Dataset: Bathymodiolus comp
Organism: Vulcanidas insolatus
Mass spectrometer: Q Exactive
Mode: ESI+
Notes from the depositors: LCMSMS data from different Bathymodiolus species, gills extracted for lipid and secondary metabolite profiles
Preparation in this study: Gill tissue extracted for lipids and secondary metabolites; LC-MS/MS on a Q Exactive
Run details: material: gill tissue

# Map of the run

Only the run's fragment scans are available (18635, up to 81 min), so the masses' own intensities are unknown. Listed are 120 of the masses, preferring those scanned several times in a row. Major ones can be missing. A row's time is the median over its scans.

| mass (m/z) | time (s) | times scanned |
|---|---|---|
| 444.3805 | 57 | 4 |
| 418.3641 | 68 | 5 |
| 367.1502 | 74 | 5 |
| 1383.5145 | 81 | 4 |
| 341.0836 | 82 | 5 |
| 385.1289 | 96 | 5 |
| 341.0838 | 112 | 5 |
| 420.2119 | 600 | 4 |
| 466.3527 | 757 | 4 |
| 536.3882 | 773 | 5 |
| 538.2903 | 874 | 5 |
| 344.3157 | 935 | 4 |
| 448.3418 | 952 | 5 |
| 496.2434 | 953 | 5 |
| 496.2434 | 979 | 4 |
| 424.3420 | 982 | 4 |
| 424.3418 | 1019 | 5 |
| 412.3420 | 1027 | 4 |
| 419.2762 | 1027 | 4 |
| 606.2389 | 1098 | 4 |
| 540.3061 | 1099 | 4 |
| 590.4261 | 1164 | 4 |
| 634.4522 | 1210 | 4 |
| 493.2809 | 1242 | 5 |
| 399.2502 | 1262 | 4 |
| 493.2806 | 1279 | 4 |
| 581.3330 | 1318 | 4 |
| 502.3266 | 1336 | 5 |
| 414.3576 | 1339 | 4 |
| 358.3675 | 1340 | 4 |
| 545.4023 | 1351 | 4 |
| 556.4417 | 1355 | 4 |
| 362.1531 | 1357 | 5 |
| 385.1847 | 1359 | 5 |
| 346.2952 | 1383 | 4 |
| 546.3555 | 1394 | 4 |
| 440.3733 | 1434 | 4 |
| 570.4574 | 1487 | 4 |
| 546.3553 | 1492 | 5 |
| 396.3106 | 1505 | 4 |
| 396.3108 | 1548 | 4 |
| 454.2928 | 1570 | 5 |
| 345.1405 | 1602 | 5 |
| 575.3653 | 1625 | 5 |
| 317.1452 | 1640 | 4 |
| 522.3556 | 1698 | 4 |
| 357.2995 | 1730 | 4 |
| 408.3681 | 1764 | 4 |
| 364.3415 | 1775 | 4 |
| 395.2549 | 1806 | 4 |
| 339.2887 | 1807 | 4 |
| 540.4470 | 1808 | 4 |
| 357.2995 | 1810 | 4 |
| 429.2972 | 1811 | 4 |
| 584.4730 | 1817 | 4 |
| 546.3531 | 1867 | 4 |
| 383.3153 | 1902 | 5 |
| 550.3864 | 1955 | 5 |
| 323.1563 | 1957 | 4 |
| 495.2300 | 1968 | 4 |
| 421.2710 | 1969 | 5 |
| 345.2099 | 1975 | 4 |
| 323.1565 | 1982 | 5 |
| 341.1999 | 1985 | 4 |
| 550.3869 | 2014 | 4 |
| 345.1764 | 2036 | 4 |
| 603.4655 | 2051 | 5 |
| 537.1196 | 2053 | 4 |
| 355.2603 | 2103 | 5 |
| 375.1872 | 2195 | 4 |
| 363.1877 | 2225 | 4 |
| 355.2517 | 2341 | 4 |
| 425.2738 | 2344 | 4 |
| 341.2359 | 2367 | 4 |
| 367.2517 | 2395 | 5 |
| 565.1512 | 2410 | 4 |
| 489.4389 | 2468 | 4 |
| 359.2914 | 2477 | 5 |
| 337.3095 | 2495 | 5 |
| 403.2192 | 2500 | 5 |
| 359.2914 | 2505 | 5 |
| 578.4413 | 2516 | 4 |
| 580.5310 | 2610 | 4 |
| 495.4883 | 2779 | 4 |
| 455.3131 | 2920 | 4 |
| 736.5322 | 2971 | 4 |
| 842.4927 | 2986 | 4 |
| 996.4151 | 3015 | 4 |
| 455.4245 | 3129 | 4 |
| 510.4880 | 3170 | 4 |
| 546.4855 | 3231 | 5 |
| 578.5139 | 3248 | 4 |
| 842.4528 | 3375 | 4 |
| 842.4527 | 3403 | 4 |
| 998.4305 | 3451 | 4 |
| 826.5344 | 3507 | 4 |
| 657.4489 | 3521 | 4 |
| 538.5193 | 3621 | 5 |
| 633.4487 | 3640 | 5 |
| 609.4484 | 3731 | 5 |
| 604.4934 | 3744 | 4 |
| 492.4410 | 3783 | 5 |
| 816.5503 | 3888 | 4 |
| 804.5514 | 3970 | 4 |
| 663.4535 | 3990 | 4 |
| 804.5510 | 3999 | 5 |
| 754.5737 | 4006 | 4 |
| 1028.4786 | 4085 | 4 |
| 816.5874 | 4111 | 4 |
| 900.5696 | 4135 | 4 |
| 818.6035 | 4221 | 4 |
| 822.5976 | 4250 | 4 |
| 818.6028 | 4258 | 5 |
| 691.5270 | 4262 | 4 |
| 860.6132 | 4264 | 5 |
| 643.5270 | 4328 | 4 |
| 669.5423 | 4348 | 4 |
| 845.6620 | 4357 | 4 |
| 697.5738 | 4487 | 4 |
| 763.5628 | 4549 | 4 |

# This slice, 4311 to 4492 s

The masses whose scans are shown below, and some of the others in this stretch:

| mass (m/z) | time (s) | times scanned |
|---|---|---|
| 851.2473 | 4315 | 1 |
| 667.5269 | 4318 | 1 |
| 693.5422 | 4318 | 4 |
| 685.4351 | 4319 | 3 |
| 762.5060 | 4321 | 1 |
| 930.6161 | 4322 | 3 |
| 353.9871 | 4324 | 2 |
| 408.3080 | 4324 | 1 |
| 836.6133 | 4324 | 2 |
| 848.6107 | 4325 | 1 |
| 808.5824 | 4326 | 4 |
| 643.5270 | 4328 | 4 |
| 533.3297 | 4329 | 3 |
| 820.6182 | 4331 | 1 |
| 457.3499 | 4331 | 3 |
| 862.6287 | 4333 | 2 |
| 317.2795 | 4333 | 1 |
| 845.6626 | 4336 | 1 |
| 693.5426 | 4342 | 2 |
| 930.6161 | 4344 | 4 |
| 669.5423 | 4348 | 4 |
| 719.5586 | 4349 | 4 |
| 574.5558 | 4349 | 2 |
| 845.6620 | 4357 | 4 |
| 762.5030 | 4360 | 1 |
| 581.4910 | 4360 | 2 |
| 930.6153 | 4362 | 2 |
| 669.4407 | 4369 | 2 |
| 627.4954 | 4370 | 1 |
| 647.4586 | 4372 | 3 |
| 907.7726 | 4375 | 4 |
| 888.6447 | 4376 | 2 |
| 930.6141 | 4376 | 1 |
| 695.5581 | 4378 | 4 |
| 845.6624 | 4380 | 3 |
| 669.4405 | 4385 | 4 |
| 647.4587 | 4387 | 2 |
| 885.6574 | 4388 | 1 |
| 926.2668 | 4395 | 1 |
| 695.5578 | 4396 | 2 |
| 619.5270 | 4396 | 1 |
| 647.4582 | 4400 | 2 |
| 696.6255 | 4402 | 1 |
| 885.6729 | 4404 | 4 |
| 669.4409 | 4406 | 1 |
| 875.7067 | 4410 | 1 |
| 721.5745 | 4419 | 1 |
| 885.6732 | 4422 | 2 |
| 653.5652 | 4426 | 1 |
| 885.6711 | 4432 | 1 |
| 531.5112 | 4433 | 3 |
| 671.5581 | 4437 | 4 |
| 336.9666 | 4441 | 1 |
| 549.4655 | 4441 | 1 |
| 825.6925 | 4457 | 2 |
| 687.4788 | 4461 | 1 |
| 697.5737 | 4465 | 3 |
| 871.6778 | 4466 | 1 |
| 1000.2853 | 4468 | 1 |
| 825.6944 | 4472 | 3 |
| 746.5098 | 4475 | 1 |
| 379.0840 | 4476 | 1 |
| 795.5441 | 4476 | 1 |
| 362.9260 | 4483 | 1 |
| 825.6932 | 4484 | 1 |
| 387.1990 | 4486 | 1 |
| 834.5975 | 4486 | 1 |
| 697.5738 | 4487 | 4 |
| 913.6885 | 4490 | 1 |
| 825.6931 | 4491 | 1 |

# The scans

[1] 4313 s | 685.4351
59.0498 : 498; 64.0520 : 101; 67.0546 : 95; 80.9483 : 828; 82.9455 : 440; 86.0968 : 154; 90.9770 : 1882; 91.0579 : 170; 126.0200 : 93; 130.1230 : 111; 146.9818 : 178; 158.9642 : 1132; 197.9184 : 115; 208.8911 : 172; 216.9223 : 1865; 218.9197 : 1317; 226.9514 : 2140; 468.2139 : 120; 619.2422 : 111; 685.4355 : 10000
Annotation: Small ions: 130.1230 C7H16NO+, 86.0968 C5H12N+, 59.0498 C3H7O+.

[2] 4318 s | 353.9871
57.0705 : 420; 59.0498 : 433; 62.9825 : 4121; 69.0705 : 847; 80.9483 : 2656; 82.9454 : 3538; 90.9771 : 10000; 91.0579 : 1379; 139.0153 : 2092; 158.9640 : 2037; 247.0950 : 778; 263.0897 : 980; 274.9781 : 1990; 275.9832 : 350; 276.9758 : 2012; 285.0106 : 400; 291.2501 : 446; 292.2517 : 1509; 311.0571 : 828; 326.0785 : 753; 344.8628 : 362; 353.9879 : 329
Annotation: Likely inorganic or metal-containing ion.

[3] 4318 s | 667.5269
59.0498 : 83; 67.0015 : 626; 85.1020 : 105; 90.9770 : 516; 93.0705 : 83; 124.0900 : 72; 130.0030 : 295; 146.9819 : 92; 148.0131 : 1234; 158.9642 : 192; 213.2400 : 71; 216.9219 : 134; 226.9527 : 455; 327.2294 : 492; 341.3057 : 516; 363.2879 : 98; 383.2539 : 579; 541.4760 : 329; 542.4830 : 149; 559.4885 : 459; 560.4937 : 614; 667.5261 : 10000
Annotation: Small ions: 93.0705 C7H9+, 85.1020 C6H13+, 59.0498 C3H7O+.

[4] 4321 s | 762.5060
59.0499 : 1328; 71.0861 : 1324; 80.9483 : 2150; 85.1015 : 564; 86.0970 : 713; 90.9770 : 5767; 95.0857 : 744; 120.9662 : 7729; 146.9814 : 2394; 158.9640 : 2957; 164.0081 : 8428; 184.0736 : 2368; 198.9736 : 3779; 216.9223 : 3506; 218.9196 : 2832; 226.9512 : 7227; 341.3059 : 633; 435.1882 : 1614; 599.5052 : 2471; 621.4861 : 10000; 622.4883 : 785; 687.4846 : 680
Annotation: Tentative composition C41H74NNaO8P+.

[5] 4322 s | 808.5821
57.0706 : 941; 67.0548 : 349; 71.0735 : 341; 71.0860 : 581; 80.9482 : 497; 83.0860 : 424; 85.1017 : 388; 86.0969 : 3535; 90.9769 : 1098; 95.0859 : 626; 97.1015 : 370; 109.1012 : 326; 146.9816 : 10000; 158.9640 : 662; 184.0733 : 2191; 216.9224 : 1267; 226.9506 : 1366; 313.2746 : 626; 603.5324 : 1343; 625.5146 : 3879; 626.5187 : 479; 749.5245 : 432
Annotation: C44H84NNaO8P+; most likely C44H84NO8P as [M+Na]+. No structure assigned.
Annotated peaks:
- m/z 57.0706 C4H9+
- m/z 71.0860 C5H11+
- m/z 83.0860 C6H11+
- m/z 86.0969 C5H12N+
- m/z 95.0859 C7H11+
- m/z 146.9816 C2H5NaO4P+
- m/z 313.2746 C19H37O3+
- m/z 603.5324 C37H72NaO4+

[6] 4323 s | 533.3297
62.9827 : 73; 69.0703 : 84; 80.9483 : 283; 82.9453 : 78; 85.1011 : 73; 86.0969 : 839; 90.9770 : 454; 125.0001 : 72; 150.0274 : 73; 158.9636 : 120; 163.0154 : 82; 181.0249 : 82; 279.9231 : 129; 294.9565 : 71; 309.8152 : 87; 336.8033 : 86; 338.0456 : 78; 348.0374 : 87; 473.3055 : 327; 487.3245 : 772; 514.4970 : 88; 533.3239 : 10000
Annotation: Small ions: 86.0969 C5H12N+, 85.1011 C6H13+, 69.0703 C5H9+.

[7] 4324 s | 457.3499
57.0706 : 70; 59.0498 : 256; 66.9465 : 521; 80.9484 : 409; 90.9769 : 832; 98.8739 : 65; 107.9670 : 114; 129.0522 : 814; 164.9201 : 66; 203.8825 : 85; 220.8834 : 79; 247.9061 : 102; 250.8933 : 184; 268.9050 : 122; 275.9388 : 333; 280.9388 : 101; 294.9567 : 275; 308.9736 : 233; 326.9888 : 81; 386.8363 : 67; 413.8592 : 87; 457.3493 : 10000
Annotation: Small ions: 59.0498 C3H7O+, 57.0706 C4H9+.

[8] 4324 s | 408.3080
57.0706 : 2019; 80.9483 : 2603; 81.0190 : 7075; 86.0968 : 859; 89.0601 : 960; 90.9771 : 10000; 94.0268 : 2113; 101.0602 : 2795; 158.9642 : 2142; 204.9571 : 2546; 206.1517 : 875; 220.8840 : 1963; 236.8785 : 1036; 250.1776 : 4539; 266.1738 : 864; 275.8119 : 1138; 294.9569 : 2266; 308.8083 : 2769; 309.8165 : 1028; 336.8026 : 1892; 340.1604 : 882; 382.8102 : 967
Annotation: Small ions: 101.0602 C5H9O2+, 89.0601 C4H9O2+, 86.0968 C5H12N+, 57.0706 C4H9+.

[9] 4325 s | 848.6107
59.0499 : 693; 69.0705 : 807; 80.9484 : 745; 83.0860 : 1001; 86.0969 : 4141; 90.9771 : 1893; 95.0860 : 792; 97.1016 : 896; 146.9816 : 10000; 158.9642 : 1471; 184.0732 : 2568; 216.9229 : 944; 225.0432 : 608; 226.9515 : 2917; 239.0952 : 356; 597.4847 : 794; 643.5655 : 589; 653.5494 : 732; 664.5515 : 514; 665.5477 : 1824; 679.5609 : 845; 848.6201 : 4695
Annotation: C47H88NNaO8P+; most likely C47H88NO8P as [M+Na]+. No structure assigned.
Annotated peaks:
- m/z 59.0499 C3H7O+
- m/z 69.0705 C5H9+
- m/z 83.0860 C6H11+
- m/z 86.0969 C5H12N+
- m/z 95.0860 C7H11+
- m/z 97.1016 C7H13+
- m/z 146.9816 C2H5NaO4P+
- m/z 643.5655 C40H76NaO4+
- m/z 848.6201 precursor

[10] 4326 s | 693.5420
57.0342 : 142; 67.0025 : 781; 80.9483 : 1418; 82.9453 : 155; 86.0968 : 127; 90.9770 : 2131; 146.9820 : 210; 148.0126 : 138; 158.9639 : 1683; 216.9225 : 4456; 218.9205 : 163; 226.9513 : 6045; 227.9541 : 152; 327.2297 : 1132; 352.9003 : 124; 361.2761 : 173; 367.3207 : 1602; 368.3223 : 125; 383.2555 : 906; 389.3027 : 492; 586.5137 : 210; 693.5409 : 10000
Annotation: Likely inorganic or metal-containing ion.

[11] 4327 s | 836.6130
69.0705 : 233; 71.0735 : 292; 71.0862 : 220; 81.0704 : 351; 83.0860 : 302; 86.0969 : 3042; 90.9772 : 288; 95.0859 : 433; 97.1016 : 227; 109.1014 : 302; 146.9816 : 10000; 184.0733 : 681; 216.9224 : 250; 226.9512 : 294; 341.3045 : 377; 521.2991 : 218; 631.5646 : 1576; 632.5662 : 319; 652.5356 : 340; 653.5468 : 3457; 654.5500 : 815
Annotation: C46H88NNaO8P+; most likely C46H88NO8P as [M+Na]+. No structure assigned. Likely class: Glycerophospholipids.
Annotated peaks:
- m/z 86.0969 C5H12N+
- m/z 95.0859 C7H11+
- m/z 146.9816 C2H5NaO4P+
- m/z 631.5646 C39H76NaO4+

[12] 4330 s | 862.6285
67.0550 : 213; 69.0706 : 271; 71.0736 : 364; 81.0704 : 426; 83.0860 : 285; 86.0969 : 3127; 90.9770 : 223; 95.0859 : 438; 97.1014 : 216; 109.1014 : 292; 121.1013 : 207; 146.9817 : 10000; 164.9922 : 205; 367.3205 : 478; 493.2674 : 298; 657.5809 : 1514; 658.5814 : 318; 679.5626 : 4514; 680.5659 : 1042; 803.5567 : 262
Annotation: Tentative composition C48H90NNaO8P+.
Annotated peaks:
- m/z 81.0704 C6H9+
- m/z 86.0969 C5H12N+
- m/z 95.0859 C7H11+
- m/z 146.9817 C2H5NaO4P+
- m/z 367.3205 C21H44NaO3+
- m/z 657.5809 C41H78NaO4+

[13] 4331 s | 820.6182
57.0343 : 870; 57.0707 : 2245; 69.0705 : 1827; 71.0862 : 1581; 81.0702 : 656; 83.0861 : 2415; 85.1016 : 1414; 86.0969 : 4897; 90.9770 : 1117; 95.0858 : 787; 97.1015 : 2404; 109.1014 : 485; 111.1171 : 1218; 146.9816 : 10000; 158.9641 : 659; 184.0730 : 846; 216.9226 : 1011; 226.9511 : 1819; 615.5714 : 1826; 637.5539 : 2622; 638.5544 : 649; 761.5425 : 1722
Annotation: A weak lead: PC O-38:3, C46H88NO7P, [M+Na]+.
Annotated peaks:
- m/z 57.0343 C3H5O+
- m/z 57.0707 C4H9+
- m/z 69.0705 C5H9+
- m/z 71.0862 C5H11+
- m/z 81.0702 C6H9+
- m/z 83.0861 C6H11+
- m/z 85.1016 C6H13+
- m/z 86.0969 C5H12N+
- m/z 95.0858 C7H11+
- m/z 97.1015 C7H13+
- m/z 109.1014 C8H13+
- m/z 111.1171 C8H15+
- m/z 146.9816 C2H5NaO4P+

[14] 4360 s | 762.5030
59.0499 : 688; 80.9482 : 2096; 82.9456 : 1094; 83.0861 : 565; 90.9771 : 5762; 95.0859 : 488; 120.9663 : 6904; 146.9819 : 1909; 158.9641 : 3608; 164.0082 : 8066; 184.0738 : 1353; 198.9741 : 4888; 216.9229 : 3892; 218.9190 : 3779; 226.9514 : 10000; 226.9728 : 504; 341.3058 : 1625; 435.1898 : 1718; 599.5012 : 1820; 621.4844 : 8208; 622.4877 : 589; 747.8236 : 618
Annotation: Tentative composition C41H74NNaO8P+. Some main peaks are unassigned, so the spectrum may be mixed.

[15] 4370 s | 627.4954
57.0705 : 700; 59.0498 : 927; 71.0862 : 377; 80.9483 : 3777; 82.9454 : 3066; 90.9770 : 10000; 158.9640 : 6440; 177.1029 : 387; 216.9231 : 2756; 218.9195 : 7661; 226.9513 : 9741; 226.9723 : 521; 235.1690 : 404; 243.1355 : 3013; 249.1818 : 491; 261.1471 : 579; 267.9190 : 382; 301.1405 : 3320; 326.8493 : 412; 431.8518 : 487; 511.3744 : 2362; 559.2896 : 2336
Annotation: Small ions: 59.0498 C3H7O+, 57.0705 C4H9+.

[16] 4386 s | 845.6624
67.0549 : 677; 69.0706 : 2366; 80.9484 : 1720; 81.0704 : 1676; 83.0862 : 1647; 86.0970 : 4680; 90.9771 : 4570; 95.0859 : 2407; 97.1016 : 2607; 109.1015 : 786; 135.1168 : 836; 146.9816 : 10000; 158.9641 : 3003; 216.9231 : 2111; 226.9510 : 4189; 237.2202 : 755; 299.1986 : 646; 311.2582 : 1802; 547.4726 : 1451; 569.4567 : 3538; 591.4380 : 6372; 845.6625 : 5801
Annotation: Small ions: 135.1168 C10H15+, 109.1015 C8H13+, 97.1016 C7H13+, 95.0859 C7H11+, 86.0970 C5H12N+, 83.0862 C6H11+, 81.0704 C6H9+, 69.0706 C5H9+, 67.0549 C5H7+.

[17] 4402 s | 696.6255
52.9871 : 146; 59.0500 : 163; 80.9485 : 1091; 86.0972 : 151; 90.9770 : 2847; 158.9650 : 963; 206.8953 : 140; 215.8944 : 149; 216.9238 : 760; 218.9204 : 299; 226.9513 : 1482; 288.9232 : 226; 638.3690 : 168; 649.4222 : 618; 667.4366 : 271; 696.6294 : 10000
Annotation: Likely inorganic or metal-containing ion.

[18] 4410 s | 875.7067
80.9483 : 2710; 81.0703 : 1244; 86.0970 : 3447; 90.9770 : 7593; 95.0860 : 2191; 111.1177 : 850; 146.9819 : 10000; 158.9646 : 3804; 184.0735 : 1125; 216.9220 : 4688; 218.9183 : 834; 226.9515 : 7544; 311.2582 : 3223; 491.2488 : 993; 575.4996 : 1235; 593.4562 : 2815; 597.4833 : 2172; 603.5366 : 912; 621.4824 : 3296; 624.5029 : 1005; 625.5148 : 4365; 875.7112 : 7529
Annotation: Small ions: 111.1177 C8H15+, 95.0860 C7H11+, 86.0970 C5H12N+, 81.0703 C6H9+.

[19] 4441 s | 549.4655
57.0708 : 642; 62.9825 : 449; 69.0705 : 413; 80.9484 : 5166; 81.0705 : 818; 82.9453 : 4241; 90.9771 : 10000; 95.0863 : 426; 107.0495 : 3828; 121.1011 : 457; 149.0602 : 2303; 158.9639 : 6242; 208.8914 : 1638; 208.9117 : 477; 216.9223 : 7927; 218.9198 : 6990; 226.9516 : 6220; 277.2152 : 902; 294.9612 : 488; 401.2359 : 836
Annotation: Small ions: 107.0495 C7H7O+, 81.0705 C6H9+.

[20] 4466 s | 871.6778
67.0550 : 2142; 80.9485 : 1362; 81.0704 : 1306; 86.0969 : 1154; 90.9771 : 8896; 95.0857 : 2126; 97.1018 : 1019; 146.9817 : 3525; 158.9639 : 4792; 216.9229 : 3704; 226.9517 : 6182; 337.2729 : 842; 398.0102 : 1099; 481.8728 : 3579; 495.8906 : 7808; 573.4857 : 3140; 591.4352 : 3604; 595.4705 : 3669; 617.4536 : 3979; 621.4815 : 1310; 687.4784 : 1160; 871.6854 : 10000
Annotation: Small ions: 97.1018 C7H13+, 95.0857 C7H11+, 86.0969 C5H12N+, 81.0704 C6H9+, 67.0550 C5H7+.

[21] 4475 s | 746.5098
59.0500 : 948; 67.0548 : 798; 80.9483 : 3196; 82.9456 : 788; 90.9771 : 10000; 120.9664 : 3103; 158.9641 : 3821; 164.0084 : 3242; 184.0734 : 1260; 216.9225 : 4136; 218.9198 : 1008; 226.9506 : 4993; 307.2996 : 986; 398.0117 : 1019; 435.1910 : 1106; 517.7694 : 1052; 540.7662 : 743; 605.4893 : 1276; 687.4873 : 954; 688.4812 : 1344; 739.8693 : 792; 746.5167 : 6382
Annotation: Small ions: 67.0548 C5H7+.

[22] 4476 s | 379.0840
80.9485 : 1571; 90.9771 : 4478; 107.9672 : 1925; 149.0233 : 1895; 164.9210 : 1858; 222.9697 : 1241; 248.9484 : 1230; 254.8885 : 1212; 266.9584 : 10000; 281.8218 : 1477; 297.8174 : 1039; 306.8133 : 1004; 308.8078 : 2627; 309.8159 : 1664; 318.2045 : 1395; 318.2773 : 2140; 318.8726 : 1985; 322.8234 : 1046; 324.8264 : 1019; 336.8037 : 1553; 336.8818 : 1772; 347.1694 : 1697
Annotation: Probably not a sample metabolite as such: iron adduct ion, FeC9H27N2O8S+.

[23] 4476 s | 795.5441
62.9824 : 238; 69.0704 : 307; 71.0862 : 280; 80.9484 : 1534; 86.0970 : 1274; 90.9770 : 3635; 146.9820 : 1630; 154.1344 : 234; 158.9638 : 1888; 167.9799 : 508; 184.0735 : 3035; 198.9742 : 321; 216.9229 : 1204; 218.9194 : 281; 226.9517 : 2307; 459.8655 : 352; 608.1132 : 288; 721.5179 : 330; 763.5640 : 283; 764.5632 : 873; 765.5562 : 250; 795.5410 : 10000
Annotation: Small ions: 154.1344 C8H16N3+, 86.0970 C5H12N+, 71.0862 C5H11+, 69.0704 C5H9+.

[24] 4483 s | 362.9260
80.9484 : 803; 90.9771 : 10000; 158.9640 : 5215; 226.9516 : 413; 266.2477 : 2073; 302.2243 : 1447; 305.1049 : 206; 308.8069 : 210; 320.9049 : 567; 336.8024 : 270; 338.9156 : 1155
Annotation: Likely salt cluster ion.

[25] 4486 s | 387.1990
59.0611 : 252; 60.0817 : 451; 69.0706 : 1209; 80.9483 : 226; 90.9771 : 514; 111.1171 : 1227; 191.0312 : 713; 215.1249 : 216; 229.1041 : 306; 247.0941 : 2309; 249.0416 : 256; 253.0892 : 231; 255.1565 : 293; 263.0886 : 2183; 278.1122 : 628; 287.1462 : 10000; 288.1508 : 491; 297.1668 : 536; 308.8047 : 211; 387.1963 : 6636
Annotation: Small ions: 111.1171 C8H15+, 69.0706 C5H9+.

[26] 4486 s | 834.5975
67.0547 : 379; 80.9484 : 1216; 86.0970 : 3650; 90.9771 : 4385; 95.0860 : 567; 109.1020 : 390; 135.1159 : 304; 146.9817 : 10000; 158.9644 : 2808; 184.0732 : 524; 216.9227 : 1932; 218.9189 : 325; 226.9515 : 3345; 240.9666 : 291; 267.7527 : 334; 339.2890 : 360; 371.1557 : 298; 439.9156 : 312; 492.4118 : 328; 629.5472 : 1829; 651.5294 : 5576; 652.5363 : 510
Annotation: Small ions: 95.0860 C7H11+, 86.0970 C5H12N+.

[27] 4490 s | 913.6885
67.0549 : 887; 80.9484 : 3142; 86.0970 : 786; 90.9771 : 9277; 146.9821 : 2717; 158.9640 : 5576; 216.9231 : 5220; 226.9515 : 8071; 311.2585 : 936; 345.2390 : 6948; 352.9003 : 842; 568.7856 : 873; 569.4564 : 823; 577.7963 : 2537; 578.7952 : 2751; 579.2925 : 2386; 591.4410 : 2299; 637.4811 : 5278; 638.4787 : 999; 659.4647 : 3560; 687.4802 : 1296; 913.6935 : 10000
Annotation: Small ions: 86.0970 C5H12N+, 67.0549 C5H7+.

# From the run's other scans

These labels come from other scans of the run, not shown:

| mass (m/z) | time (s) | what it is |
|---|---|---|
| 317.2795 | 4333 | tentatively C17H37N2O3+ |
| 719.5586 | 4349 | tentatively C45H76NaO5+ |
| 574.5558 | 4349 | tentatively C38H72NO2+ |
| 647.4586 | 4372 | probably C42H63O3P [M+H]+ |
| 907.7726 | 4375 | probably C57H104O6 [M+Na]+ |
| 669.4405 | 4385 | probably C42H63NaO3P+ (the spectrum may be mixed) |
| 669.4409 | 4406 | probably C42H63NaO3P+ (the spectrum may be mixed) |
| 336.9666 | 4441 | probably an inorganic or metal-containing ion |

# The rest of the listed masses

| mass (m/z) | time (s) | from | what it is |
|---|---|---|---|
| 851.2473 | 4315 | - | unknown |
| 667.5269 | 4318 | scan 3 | unknown |
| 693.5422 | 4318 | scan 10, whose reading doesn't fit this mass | unknown |
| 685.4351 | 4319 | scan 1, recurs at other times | unknown (perhaps background, or a peak's tail) |
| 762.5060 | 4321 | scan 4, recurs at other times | tentatively C41H74NNaO8P+ (perhaps background, or a peak's tail) |
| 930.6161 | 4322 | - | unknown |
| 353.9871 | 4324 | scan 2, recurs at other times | probably an inorganic or metal-containing ion (perhaps background, or a peak's tail) |
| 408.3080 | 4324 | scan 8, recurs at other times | unknown (perhaps background, or a peak's tail) |
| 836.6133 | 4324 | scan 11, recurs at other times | probably C46H88NO8P [M+Na]+ (perhaps background, or a peak's tail) |
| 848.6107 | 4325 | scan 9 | probably C47H88NO8P [M+Na]+ |
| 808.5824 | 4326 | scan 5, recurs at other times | probably C44H84NO8P [M+Na]+ (perhaps background, or a peak's tail) |
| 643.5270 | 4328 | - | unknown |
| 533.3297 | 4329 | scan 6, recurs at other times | unknown (perhaps background, or a peak's tail) |
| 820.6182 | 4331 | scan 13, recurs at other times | tentatively PC O-38:3, C46H88NO7P [M+Na]+ (perhaps background, or a peak's tail) |
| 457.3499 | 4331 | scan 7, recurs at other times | unknown (perhaps background, or a peak's tail) |
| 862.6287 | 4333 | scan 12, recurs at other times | tentatively C48H90NNaO8P+ (perhaps background, or a peak's tail) |
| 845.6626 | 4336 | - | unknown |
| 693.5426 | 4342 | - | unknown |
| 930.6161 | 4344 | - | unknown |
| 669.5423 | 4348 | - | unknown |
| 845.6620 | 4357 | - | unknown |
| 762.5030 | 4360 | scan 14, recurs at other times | tentatively C41H74NNaO8P+ (the spectrum may be mixed) (perhaps background, or a peak's tail) |
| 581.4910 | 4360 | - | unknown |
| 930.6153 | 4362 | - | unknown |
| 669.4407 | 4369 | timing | probably [M+Na]+ of the molecule that gives 647.4586 (C42H63O3P) |
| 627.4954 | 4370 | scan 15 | unknown |
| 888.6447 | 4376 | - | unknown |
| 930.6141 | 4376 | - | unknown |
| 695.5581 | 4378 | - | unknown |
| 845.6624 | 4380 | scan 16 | unknown |
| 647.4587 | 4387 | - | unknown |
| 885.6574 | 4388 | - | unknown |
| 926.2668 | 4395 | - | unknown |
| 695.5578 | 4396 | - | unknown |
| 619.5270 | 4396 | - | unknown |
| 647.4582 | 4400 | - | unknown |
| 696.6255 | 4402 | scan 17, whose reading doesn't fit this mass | unknown |
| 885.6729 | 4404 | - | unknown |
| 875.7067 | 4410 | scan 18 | unknown |
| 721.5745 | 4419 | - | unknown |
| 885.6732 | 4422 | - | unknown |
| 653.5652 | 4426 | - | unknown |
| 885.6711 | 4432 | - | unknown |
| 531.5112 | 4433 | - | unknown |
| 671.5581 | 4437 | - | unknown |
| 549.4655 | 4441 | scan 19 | unknown |
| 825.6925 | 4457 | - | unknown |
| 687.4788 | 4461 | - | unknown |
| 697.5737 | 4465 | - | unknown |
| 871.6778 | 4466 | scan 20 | unknown |
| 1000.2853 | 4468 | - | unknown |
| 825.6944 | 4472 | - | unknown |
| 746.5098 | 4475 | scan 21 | unknown |
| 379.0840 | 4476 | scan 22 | probably an iron adduct ion |
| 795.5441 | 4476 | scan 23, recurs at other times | unknown (perhaps background, or a peak's tail) |
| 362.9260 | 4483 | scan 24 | probably a salt cluster ion |
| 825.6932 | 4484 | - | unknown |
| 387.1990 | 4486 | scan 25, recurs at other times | unknown (perhaps background, or a peak's tail) |
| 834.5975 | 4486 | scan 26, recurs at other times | unknown (perhaps background, or a peak's tail) |
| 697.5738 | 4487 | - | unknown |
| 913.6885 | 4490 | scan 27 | unknown |
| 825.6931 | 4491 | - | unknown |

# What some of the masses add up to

- At 4372 s, 2 masses probably come from one molecule, C42H63O3P: 647.4586 [M+H]+ and 669.4407 [M+Na]+.